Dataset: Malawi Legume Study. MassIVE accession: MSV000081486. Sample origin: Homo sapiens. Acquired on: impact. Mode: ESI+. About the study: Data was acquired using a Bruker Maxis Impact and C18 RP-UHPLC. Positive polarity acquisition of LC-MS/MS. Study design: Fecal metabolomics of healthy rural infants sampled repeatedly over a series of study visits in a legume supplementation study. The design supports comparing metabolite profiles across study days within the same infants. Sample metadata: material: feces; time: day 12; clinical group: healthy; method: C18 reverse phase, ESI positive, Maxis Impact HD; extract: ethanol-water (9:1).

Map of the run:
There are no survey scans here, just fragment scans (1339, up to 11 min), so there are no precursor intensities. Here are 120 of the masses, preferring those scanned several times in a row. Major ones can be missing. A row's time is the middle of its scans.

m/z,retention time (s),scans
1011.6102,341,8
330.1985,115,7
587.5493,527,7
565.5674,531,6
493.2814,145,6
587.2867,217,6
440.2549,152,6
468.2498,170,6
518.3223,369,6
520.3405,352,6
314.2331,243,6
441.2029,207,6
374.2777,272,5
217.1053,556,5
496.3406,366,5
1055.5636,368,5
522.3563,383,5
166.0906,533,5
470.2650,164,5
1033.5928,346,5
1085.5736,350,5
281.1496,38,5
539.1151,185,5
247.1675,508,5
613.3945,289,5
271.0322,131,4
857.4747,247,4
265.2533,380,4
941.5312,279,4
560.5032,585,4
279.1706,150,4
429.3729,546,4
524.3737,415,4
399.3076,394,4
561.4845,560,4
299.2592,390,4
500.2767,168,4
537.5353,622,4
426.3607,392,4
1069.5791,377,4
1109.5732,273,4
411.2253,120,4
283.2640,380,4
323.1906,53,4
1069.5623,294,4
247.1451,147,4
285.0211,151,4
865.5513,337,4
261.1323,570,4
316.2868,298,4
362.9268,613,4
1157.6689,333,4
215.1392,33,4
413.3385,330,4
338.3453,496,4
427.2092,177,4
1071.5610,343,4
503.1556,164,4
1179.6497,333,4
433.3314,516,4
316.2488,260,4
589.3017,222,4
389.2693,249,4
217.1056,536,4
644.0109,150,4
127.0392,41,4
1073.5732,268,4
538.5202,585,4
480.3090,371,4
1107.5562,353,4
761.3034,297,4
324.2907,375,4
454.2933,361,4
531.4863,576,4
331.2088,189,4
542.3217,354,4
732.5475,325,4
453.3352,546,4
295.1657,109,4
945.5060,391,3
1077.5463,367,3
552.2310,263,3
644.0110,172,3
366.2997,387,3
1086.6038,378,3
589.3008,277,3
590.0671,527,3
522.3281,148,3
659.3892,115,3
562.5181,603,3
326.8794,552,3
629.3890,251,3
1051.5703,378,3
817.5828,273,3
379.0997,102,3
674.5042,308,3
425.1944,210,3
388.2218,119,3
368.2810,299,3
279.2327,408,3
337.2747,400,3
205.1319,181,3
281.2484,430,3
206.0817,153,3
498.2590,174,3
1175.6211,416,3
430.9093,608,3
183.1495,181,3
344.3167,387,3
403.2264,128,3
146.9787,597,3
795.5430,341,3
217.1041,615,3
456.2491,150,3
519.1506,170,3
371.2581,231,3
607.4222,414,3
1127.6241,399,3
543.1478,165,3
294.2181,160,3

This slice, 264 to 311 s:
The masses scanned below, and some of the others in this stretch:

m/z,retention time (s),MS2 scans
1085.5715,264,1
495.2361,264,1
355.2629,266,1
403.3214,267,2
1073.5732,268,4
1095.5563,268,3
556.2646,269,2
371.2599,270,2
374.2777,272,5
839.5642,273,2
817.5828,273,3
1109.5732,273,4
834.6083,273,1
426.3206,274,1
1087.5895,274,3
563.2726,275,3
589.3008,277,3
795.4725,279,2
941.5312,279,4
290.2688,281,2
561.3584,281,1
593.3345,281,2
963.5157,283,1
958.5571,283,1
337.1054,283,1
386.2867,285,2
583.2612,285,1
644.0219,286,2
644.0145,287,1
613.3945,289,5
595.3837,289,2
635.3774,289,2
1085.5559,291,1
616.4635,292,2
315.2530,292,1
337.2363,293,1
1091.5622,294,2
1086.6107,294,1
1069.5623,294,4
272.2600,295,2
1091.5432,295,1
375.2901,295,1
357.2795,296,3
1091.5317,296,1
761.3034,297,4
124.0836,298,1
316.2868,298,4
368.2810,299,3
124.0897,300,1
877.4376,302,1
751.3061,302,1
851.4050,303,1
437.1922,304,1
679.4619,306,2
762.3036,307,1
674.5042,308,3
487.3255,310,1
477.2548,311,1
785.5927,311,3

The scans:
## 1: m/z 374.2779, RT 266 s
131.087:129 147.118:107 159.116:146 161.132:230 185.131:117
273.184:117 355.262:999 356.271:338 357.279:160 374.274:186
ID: Fragments with one fitting formula: 147.118 C11H15+. Formula candidates: C22H36N3O2+ 0.18. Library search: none.

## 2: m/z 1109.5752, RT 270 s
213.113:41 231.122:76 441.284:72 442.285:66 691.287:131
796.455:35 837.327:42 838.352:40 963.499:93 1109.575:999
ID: Tentative composition C59H85N2O18+.
Chance of each structure for C59H84N2O18 [M+H]+: Candicidin, CC1C=CC=CC=CC=CC=CC=CC=CC(OC2OC(C)C(O)C(N)C2O)CC(O)C(C(=O)O)C(O)CC(=O)CC(O)CC(O)CC(O)CC(=O)CCCC(=O)CC(=O)OC1C(C)CC(C)C(O)CC(=O)c1ccc(N)cc1, p=0.46; none of these, p=0.54
Fragment ions: m/z 1109.575 C59H85N2O18+ precursor; m/z 838.352 C40H56NO18+; m/z 231.122 C11H19O5+; m/z 213.113 C11H17O4+

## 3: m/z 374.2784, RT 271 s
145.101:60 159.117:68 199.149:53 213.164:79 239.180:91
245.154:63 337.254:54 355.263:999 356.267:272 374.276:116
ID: Formula candidates: C22H36N3O2+ 0.69. The first would be C22H35N3O2 as [M+H]+. Assuming C22H36N3O2+: fragment formulas: 245.154 C16H21O2+, 239.180 C18H23+, 213.164 C16H21+, 199.149 C15H19+, 159.117 C12H15+, 145.101 C11H13+. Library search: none.

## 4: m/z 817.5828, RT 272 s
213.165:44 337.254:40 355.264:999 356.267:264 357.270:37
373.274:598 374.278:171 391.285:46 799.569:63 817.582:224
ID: The ion is C48H81O10+. Class: Steroids and steroid derivatives.
Fragment ions: m/z 817.582 C48H81O10+ precursor; m/z 799.569 C48H79O9+ loss of H2O; m/z 391.285 C24H39O4+; m/z 373.274 C24H37O3+; m/z 355.264 C24H35O2+; m/z 337.254 C24H33O+; m/z 213.165 C16H21+

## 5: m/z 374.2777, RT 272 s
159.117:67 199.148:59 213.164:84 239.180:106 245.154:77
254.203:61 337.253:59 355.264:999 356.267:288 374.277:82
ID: Formula candidates: C22H36N3O2+ 0.67. The first would be C22H35N3O2 as [M+H]+. Assuming C22H36N3O2+: fragment formulas: 245.154 C16H21O2+, 239.180 C18H23+, 213.164 C16H21+, 199.148 C15H19+, 159.117 C12H15+. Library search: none.

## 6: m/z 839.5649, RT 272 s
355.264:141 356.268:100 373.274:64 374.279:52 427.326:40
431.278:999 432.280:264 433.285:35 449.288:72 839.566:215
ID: The ion is C48H80NaO10+. Class: Steroids and steroid derivatives.
Fragment ions: m/z 839.566 C48H80NaO10+ precursor; m/z 356.268 C22H37NaO2+•; m/z 355.264 C24H35O2+

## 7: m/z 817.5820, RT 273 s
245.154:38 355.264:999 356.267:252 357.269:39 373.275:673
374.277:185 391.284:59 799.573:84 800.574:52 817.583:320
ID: The ion is C48H81O10+. Class: Steroids and steroid derivatives.
Fragment ions: m/z 817.583 C48H81O10+ precursor; m/z 799.573 C48H79O9+ loss of H2O; m/z 391.284 C24H39O4+; m/z 373.275 C24H37O3+; m/z 355.264 C24H35O2+

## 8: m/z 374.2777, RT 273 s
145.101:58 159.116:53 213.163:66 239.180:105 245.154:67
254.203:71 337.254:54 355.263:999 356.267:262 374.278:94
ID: Formula candidates: C22H36N3O2+ 0.66. The first would be C22H35N3O2 as [M+H]+. Assuming C22H36N3O2+: peaks explained: 245.154 C16H21O2+, 239.180 C18H23+, 213.163 C16H21+, 159.116 C12H15+, 145.101 C11H13+. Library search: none.

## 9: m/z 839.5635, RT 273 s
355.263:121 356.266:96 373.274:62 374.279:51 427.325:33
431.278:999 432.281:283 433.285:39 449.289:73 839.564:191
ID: The ion is C48H80NaO10+. Class: Steroids and steroid derivatives.

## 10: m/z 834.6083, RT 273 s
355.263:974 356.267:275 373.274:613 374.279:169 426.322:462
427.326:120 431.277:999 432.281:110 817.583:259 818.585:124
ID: The ion is C48H84NO10+. Class: Steroids and steroid derivatives.
Fragment ions: m/z 817.583 C48H81O10+ loss of NH3; m/z 431.277 C26H39O5+; m/z 426.322 C24H44NO5+; m/z 373.274 C24H37O3+; m/z 355.263 C24H35O2+

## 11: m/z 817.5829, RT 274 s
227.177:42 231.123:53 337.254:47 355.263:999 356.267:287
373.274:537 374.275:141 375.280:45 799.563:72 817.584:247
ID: The ion is C48H81O10+. Class: Steroids and steroid derivatives.
Fragment ions: m/z 817.584 C48H81O10+ precursor; m/z 373.274 C24H37O3+; m/z 355.263 C24H35O2+; m/z 337.254 C24H33O+; m/z 231.123 C11H19O5+

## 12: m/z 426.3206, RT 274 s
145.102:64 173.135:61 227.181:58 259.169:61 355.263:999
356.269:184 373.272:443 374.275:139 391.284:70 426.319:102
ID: Level 3: C24H40O5 | [M+NH4]+ | cholic acid or isomer | CC(CCC(=O)O)C1CCC2C3C(O)CC4CC(O)CCC4(C)C3CC(O)C12C. Compound class: Lipids and lipid-like molecules / Steroids and steroid derivatives.
Fragment ions: m/z 426.319 C24H44NO5+ precursor; m/z 391.284 C24H39O4+ loss of H2O + NH3; m/z 373.272 C24H37O3+ loss of 2 H2O + NH3; m/z 355.263 C24H35O2+; m/z 227.181 C17H23+; m/z 145.102 C11H13+

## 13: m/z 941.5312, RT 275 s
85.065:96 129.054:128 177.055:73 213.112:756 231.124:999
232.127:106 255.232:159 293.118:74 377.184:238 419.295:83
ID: Ion C45H81O20+, likely [M+H]+ of C45H80O20; structure open.
Fragment ions: m/z 419.295 C29H39O2+; m/z 293.118 C19H17O3+; m/z 255.232 C16H31O2+; m/z 231.124 C11H19O5+; m/z 213.112 C11H17O4+; m/z 177.055 C10H9O3+; m/z 129.054 C6H9O3+; m/z 85.065 C5H9O+

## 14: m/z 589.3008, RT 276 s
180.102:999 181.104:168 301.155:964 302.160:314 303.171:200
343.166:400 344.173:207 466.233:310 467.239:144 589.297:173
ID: Ion C33H41N4O6+, likely [M+H]+ of C33H40N4O6; structure open. Class: Tetrapyrroles and derivatives.
Chance of each structure for C33H40N4O6 [M+H]+: C=CC1=C(C)C(Cc2[nH]c(Cc3[nH]c(CC4NC(=O)C(C)=C4C=C)c(C)c3CCC(=O)O)c(CCC(=O)O)c2C)NC1=O, p=0.40; C=CC1=C(C)C(Cc2[nH]c(Cc3[nH]c(CC4NC(=O)C(C=C)=C4C)c(C)c3CCC(=O)O)c(CCC(=O)O)c2C)NC1=O (in silico), p=0.03; none of these, p=0.57
Fragment ions: m/z 589.297 C33H41N4O6+ precursor; m/z 466.233 C26H32N3O5+; m/z 344.173 C19H24N2O4+•; m/z 343.166 C19H23N2O4+; m/z 303.171 C17H23N2O3+; m/z 301.155 C17H21N2O3+; m/z 180.102 C10H14NO2+

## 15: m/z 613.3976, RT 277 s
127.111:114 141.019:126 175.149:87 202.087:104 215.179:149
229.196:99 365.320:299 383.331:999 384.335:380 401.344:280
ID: The ion is C33H57O10+. Class: Steroids and steroid derivatives. This scan alone may not settle the call.
Fragment ions: m/z 401.344 C27H45O2+; m/z 383.331 C27H43O+; m/z 229.196 C17H25+; m/z 215.179 C16H23+; m/z 175.149 C13H19+; m/z 141.019 C6H5O4+; m/z 127.111 C8H15O+

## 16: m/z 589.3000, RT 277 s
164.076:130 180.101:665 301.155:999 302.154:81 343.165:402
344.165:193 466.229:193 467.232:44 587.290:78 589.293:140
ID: Ion C33H41N4O6+, likely [M+H]+ of C33H40N4O6; structure open. Class: Tetrapyrroles and derivatives.
Chance of each structure for C33H40N4O6 [M+H]+: C=CC1=C(C)C(Cc2[nH]c(Cc3[nH]c(CC4NC(=O)C(C)=C4C=C)c(C)c3CCC(=O)O)c(CCC(=O)O)c2C)NC1=O, p=0.40; C=CC1=C(C)C(Cc2[nH]c(Cc3[nH]c(CC4NC(=O)C(C=C)=C4C)c(C)c3CCC(=O)O)c(CCC(=O)O)c2C)NC1=O (in silico), p=0.03; none of these, p=0.57
Fragment ions: m/z 344.165 C23H22NO2+; m/z 343.165 C19H23N2O4+; m/z 302.154 C21H20NO+; m/z 301.155 C17H21N2O3+; m/z 180.101 C10H14NO2+

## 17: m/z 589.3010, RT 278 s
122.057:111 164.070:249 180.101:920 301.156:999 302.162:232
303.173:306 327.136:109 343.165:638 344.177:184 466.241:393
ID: Ion C33H41N4O6+, likely [M+H]+ of C33H40N4O6; structure open. Class: Tetrapyrroles and derivatives.
Chance of each structure for C33H40N4O6 [M+H]+: C=CC1=C(C)C(Cc2[nH]c(Cc3[nH]c(CC4NC(=O)C(C)=C4C=C)c(C)c3CCC(=O)O)c(CCC(=O)O)c2C)NC1=O, p=0.22; CCC1=C(C)C(=O)NC1=Cc1[nH]c(Cc2[nH]c(C=C3NC(=O)C(C)=C3CC)c(C)c2CCC(=O)O)c(CCC(=O)O)c1C, p=0.03; C=CC1=C(C)C(Cc2[nH]c(Cc3[nH]c(CC4NC(=O)C(C=C)=C4C)c(C)c3CCC(=O)O)c(CCC(=O)O)c2C)NC1=O (in silico), p=0.03; none of these, p=0.72
Fragment ions: m/z 466.241 C31H32NO3+; m/z 344.177 C22H22N3O+; m/z 343.165 C19H23N2O4+; m/z 303.173 C22H23O+; m/z 164.070 C9H10NO2+

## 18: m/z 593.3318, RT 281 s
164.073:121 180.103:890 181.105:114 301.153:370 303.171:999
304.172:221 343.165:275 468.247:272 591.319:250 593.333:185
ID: Ion C33H45N4O6+, likely [M+H]+ of C33H44N4O6; structure open. Class: Tetrapyrroles and derivatives.
Chance of each structure for C33H44N4O6 [M+H]+: Urobilinogen, CCC1=C(C)C(Cc2[nH]c(Cc3[nH]c(CC4NC(=O)C(C)=C4CC)c(C)c3CCC(=O)O)c(CCC(=O)O)c2C)NC1=O, p=0.47; CCC1=C(C)C(Cc2[nH]c(Cc3[nH]c(CC4NC(=O)C(CC)=C4C)c(C)c3CCC(=O)O)c(CCC(=O)O)c2C)NC1=O, p=0.14; none of these, p=0.39
Fragment ions: m/z 593.333 C33H45N4O6+ precursor; m/z 468.247 C26H34N3O5+; m/z 343.165 C19H23N2O4+; m/z 303.171 C17H23N2O3+; m/z 301.153 C17H21N2O3+; m/z 180.103 C10H14NO2+

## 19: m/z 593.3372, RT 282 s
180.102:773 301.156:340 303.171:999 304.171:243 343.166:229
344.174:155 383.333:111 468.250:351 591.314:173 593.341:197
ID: Ion C33H45N4O6+, likely [M+H]+ of C33H44N4O6; structure open. Class: Tetrapyrroles and derivatives.
Chance of each structure for C33H44N4O6 [M+H]+: Urobilinogen, CCC1=C(C)C(Cc2[nH]c(Cc3[nH]c(CC4NC(=O)C(C)=C4CC)c(C)c3CCC(=O)O)c(CCC(=O)O)c2C)NC1=O, p=0.47; CCC1=C(C)C(Cc2[nH]c(Cc3[nH]c(CC4NC(=O)C(CC)=C4C)c(C)c3CCC(=O)O)c(CCC(=O)O)c2C)NC1=O, p=0.14; none of these, p=0.39
Fragment ions: m/z 343.166 C19H23N2O4+; m/z 303.171 C17H23N2O3+; m/z 180.102 C10H14NO2+

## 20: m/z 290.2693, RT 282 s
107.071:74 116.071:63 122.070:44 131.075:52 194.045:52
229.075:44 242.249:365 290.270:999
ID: Tentative composition C16H36NO3+. This scan alone may not settle the call.
Fragment ions: m/z 290.270 C16H36NO3+ precursor; m/z 242.249 C15H32NO+ loss of CH4O2; m/z 116.071 C5H10NO2+; m/z 107.071 C4H11O3+

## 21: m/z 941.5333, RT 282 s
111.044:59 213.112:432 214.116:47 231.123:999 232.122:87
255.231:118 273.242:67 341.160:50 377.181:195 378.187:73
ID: Ion C45H81O20+, likely [M+H]+ of C45H80O20; structure open. Class: Organooxygen compounds.
Fragment ions: m/z 377.181 C17H29O9+; m/z 341.160 C17H25O7+; m/z 273.242 C16H33O3+; m/z 255.231 C16H31O2+; m/z 231.123 C11H19O5+; m/z 213.112 C11H17O4+; m/z 111.044 C6H7O2+

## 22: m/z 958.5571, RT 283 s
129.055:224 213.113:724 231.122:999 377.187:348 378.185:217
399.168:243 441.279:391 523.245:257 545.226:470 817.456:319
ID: Comes out with scan 13, and together they fit one molecule, C45H80O20, as [M+H]+ there and [M+NH4]+ here. That would make the ion C45H84NO20+.
Fragment ions: m/z 441.279 C31H37O2+; m/z 378.185 C27H24NO+; m/z 231.122 C11H19O5+; m/z 213.113 C11H17O4+; m/z 129.055 C6H9O3+

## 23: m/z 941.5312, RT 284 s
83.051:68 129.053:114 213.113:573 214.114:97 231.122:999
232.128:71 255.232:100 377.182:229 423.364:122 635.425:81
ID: Ion C45H81O20+, likely [M+H]+ of C45H80O20; structure open. This scan alone may not settle the call.
Fragment ions: m/z 423.364 C30H47O+; m/z 377.182 C17H29O9+; m/z 255.232 C16H31O2+; m/z 231.122 C11H19O5+; m/z 213.113 C11H17O4+

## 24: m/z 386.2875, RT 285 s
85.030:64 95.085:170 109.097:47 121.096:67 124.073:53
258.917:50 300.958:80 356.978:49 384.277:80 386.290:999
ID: Tentative composition C21H40NO5+. This scan alone may not settle the call.

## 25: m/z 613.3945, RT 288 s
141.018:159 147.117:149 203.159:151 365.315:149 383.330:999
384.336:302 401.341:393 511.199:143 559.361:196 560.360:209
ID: Tentative composition C33H57O10+. Class: Steroids and steroid derivatives.
Fragment ions: m/z 559.361 C33H51O7+ loss of 3 H2O; m/z 401.341 C27H45O2+; m/z 383.330 C27H43O+; m/z 147.117 C11H15+; m/z 141.018 C6H5O4+

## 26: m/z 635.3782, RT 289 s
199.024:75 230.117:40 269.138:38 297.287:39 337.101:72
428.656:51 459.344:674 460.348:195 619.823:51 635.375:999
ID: Tentative composition C33H56NaO10+. This scan alone may not settle the call.
Fragment ions: m/z 635.375 C33H56NaO10+ precursor; m/z 459.344 C27H48NaO4+; m/z 199.024 C8H7O6+

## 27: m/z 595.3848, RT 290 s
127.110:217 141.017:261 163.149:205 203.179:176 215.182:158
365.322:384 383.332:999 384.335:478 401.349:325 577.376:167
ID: The ion is C33H55O9+. Class: Steroids and steroid derivatives.
Fragment ions: m/z 577.376 C33H53O8+ loss of H2O; m/z 383.332 C27H43O+; m/z 365.322 C27H41+; m/z 203.179 C15H23+; m/z 163.149 C12H19+; m/z 127.110 C8H15O+

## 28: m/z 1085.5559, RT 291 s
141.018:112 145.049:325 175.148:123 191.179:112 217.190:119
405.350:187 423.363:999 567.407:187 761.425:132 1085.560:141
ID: The ion is C54H85O22+. Class: Prenol lipids.
Chance of each structure for C54H84O22 [M+H]+: CC1=C(O)C(=O)CC(OC2CC(C)(C)CC3C4=CCC5C6(C)CCC(OC7OC(C(=O)O)C(O)C(O)C7OC7OC(CO)C(O)C(O)C7OC7OC(CO)C(O)C(O)C7O)C(C)(CO)C6CCC5(C)C4(C)CCC23C)O1, p=0.34; CC1=C(O)C(=O)CC(OC23CCC(C)(C)CC2C2=CCC4C5(C)CCC(OC6OC(C(=O)O)C(O)C(O)C6OC6OC(CO)C(O)C(O)C6OC6OC(CO)C(O)C(O)C6O)C(C)(CO)C5CCC4(C)C2(C)CC3C)O1, p=0.09; none of these, p=0.57
Fragment ions: m/z 1085.560 C54H85O22+ precursor; m/z 423.363 C30H47O+; m/z 405.350 C30H45+; m/z 191.179 C14H23+; m/z 175.148 C13H19+; m/z 145.049 C6H9O4+; m/z 141.018 C6H5O4+

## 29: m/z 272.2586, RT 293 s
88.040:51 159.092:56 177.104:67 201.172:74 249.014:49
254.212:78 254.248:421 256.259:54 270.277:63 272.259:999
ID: The ion is C16H34NO2+.
Fragment ions: m/z 272.259 C16H34NO2+ precursor; m/z 254.248 C16H32NO+ loss of H2O; m/z 88.040 C3H6NO2+

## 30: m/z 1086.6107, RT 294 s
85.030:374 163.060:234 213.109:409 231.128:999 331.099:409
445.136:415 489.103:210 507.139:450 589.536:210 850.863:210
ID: Tentative composition C51H92NO23+.

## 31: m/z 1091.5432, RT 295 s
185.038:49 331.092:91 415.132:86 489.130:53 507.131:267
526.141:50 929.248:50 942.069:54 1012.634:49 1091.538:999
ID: Likely Soyasaponin bg, CC1=C(O)C(=O)CC(OC2CC(C)(C)CC3C4=CCC5C6(C)CCC(OC7OC(C(=O)O)C(O)C(O)C7OC7OC(CO)C(O)C(O)C7OC7OC(C)C(O)C(O)C7O)C(C)(CO)C6CCC5(C)C4(C)CCC23C)O1 or a close isomer (C54H84O21, [M+Na]+).
Fragment ions: m/z 1091.538 C54H84NaO21+ precursor; m/z 331.092 C19H16NaO4+

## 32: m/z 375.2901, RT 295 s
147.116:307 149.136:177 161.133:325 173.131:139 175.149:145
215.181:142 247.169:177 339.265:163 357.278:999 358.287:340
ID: The ion is C24H39O3+. Class: Steroids and steroid derivatives.
Fragment ions: m/z 358.287 C24H38O2+•; m/z 357.278 C24H37O2+ loss of H2O; m/z 247.169 C16H23O2+; m/z 215.181 C16H23+; m/z 175.149 C13H19+; m/z 161.133 C12H17+; m/z 147.116 C11H15+

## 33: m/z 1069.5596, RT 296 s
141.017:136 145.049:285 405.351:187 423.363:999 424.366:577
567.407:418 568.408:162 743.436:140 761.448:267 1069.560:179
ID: Comes out with scan 31, and together they fit one molecule, C54H84O21, as [M+Na]+ there and [M+H]+ here. [M+H]+ of C54H84O21; a weak lead is Soyasaponin bg, CC1=C(O)C(=O)CC(OC2CC(C)(C)CC3C4=CCC5C6(C)CCC(OC7OC(C(=O)O)C(O)C(O)C7OC7OC(CO)C(O)C(O)C7OC7OC(C)C(O)C(O)C7O)C(C)(CO)C6CCC5(C)C4(C)CCC23C)O1 or something close to it.
Fragment ions: m/z 1069.560 C54H85O21+ precursor; m/z 743.436 C42H63O11+; m/z 423.363 C30H47O+; m/z 405.351 C30H45+; m/z 145.049 C6H9O4+; m/z 141.017 C6H5O4+

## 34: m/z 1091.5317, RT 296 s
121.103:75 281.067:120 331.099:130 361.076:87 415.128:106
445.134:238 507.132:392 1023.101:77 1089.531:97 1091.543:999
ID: Likely Soyasaponin bg, CC1=C(O)C(=O)CC(OC2CC(C)(C)CC3C4=CCC5C6(C)CCC(OC7OC(C(=O)O)C(O)C(O)C7OC7OC(CO)C(O)C(O)C7OC7OC(C)C(O)C(O)C7O)C(C)(CO)C6CCC5(C)C4(C)CCC23C)O1 or a close isomer (C54H84O21, [M+Na]+). This scan alone may not settle the call.
Fragment ions: m/z 1091.543 C54H84NaO21+ precursor; m/z 281.067 C13H13O7+

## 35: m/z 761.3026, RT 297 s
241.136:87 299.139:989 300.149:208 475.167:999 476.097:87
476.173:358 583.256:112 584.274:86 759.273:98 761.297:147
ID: Ion C39H45N4O12+, likely [M+H]+ of C39H44N4O12; structure open. Class: Tetrapyrroles and derivatives.
Chance of each structure for C39H44N4O12 [M+H]+: Bilirubin glucuronide, C=CC1=C(C)C(=Cc2[nH]c(Cc3[nH]c(C=C4NC(=O)C(C)=C4C=C)c(C)c3CCC(=O)O)c(CCC(=O)OC3OC(C(=O)O)C(O)C(O)C3O)c2C)NC1=O, p=0.22; mono(glucosyluronic acid)bilirubin, C=CC1=C(C)C(=Cc2[nH]c(Cc3[nH]c(C=C4NC(=O)C(C)=C4C=C)c(C)c3CCC(=O)OC3OC(C(=O)O)C(O)C(O)C3O)c(CCC(=O)O)c2C)NC1=O, p=0.13; C=CC1=C(C)C(=Cc2[nH]c(Cc3[nH]c(C=C4NC(=O)C(C)=C4C=C)c(C)c3CCC(=O)O)c(CCC(=O)OC3C(O)OC(C(=O)O)C(O)C3O)c2C)NC1=O, p=0.12; C=CC1=C(C)C(=Cc2[nH]c(Cc3[nH]c(C=C4NC(=O)C(C)=C4C=C)c(C)c3CCC(=O)OC3C(O)C(O)OC(C(=O)O)C3O)c(CCC(=O)O)c2C)NC1=O, p=0.04; C=CC1=C(C)C(=Cc2[nH]c(Cc3[nH]c(C=C4NC(=O)C(C)=C4C=C)c(C)c3CCC(=O)O)c(CCC(=O)OC3C(O)C(O)OC(C(=O)O)C3O)c2C)NC1=O, p=0.03; none of these, p=0.46
Fragment ions: m/z 761.297 C39H45N4O12+ precursor; m/z 300.149 C20H18N3+; m/z 299.139 C17H19N2O3+

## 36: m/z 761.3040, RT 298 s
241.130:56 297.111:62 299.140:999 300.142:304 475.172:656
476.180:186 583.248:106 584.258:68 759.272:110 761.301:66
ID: Tentative composition C39H45N4O12+.
Fragment ions: m/z 761.301 C39H45N4O12+ precursor; m/z 299.140 C17H19N2O3+

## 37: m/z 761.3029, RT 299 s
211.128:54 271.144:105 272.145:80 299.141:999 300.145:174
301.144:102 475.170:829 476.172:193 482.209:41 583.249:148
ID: [M+H]+ of C39H44N4O12; a weak lead is Bilirubin glucuronide, C=CC1=C(C)C(=Cc2[nH]c(Cc3[nH]c(C=C4NC(=O)C(C)=C4C=C)c(C)c3CCC(=O)O)c(CCC(=O)OC3OC(C(=O)O)C(O)C(O)C3O)c2C)NC1=O or something close to it. Class: Tetrapyrroles and derivatives.
Chance of each structure for C39H44N4O12 [M+H]+: Bilirubin glucuronide, C=CC1=C(C)C(=Cc2[nH]c(Cc3[nH]c(C=C4NC(=O)C(C)=C4C=C)c(C)c3CCC(=O)O)c(CCC(=O)OC3OC(C(=O)O)C(O)C(O)C3O)c2C)NC1=O, p=0.23; mono(glucosyluronic acid)bilirubin, C=CC1=C(C)C(=Cc2[nH]c(Cc3[nH]c(C=C4NC(=O)C(C)=C4C=C)c(C)c3CCC(=O)OC3OC(C(=O)O)C(O)C(O)C3O)c(CCC(=O)O)c2C)NC1=O, p=0.21; C=CC1=C(C)C(=Cc2[nH]c(Cc3[nH]c(C=C4NC(=O)C(C)=C4C=C)c(C)c3CCC(=O)O)c(CCC(=O)OC3C(O)C(O)OC(C(=O)O)C3O)c2C)NC1=O, p=0.03; C=CC1=C(C)C(=Cc2[nH]c(Cc3[nH]c(C=C4NC(=O)C(C)=C4C=C)c(C)c3CCC(=O)O)c(CCC(=O)OC3C(O)OC(C(=O)O)C(O)C3O)c2C)NC1=O, p=0.03; none of these, p=0.50
Fragment ions: m/z 299.141 C17H19N2O3+; m/z 271.144 C16H19N2O2+; m/z 211.128 C7H19N2O5+

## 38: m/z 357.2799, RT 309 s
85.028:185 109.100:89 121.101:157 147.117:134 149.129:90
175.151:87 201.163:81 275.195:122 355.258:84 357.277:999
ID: Tentative composition C24H37O2+.

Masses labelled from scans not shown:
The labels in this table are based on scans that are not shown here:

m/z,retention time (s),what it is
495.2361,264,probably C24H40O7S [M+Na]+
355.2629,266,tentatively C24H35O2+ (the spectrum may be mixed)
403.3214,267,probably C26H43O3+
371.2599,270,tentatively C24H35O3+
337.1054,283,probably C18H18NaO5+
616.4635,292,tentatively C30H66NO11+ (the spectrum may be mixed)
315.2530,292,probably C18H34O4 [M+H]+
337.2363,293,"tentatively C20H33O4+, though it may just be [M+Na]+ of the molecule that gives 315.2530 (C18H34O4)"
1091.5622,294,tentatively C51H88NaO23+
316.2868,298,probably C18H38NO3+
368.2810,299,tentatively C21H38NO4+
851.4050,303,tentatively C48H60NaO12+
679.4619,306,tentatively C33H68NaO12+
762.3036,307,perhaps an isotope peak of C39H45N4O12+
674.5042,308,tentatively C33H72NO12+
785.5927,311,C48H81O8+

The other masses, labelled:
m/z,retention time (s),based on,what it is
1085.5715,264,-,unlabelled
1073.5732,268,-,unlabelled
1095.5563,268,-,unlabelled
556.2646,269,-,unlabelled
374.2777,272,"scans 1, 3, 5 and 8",unlabelled
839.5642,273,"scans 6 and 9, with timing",probably [2M+Na]+ of the molecule that gives 426.3206 (tentatively cholic acid or an isomer)
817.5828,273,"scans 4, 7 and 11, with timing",probably [2M+H]+ of the molecule that gives 426.3206 (tentatively cholic acid or an isomer)
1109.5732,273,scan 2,tentatively C59H85N2O18+
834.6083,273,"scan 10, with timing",probably [2M+NH4]+ of the molecule that gives 426.3206 (tentatively cholic acid or an isomer)
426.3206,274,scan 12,"tentatively cholic acid or an isomer, C24H40O5 [M+NH4]+"
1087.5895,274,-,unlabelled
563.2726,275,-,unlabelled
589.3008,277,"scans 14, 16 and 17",probably C33H40N4O6 [M+H]+
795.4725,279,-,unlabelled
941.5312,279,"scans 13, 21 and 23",probably C45H80O20 [M+H]+
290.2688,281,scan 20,tentatively C16H36NO3+
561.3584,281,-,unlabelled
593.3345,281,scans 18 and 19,probably C33H44N4O6 [M+H]+
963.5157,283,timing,probably [M+Na]+ of the molecule that gives 941.5312 (C45H80O20)
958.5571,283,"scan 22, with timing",probably [M+NH4]+ of the molecule that gives 941.5312 (C45H80O20)
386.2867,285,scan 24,tentatively C21H40NO5+
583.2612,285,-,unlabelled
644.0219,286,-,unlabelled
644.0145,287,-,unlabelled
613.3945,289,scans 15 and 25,probably C33H57O10+
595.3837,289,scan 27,C33H55O9+
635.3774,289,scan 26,tentatively C33H56NaO10+
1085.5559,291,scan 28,C54H85O22+
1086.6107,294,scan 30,tentatively C51H92NO23+
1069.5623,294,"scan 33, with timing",probably [M+H]+ of the molecule that gives 1091.5432 (likely Soyasaponin bg or an isomer)
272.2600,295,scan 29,C16H34NO2+
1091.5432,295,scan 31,"likely Soyasaponin bg or an isomer, C54H84O21 [M+Na]+"
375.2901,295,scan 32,C24H39O3+
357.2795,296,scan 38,tentatively C24H37O2+
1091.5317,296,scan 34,"likely Soyasaponin bg or an isomer, C54H84O21 [M+Na]+"
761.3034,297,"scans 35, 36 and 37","tentatively Bilirubin glucuronide or an isomer, C39H44N4O12 [M+H]+"
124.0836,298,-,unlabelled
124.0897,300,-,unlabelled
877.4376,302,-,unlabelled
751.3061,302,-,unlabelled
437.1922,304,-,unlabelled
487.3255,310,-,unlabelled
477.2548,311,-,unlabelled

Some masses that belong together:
- At 274 s, 4 masses probably come from one molecule, tentatively cholic acid or an isomer (C24H40O5): 426.3206 [M+NH4]+, 817.5828 [2M+H]+, 839.5642 [2M+Na]+ and 834.6083 [2M+NH4]+.
- At 279 s, 3 masses probably come from one molecule, C45H80O20: 941.5312 [M+H]+, 963.5157 [M+Na]+ and 958.5571 [M+NH4]+.
- At 295 s, 2 masses probably come from one molecule, likely Soyasaponin bg or an isomer (C54H84O21): 1091.5432 [M+Na]+ and 1069.5623 [M+H]+.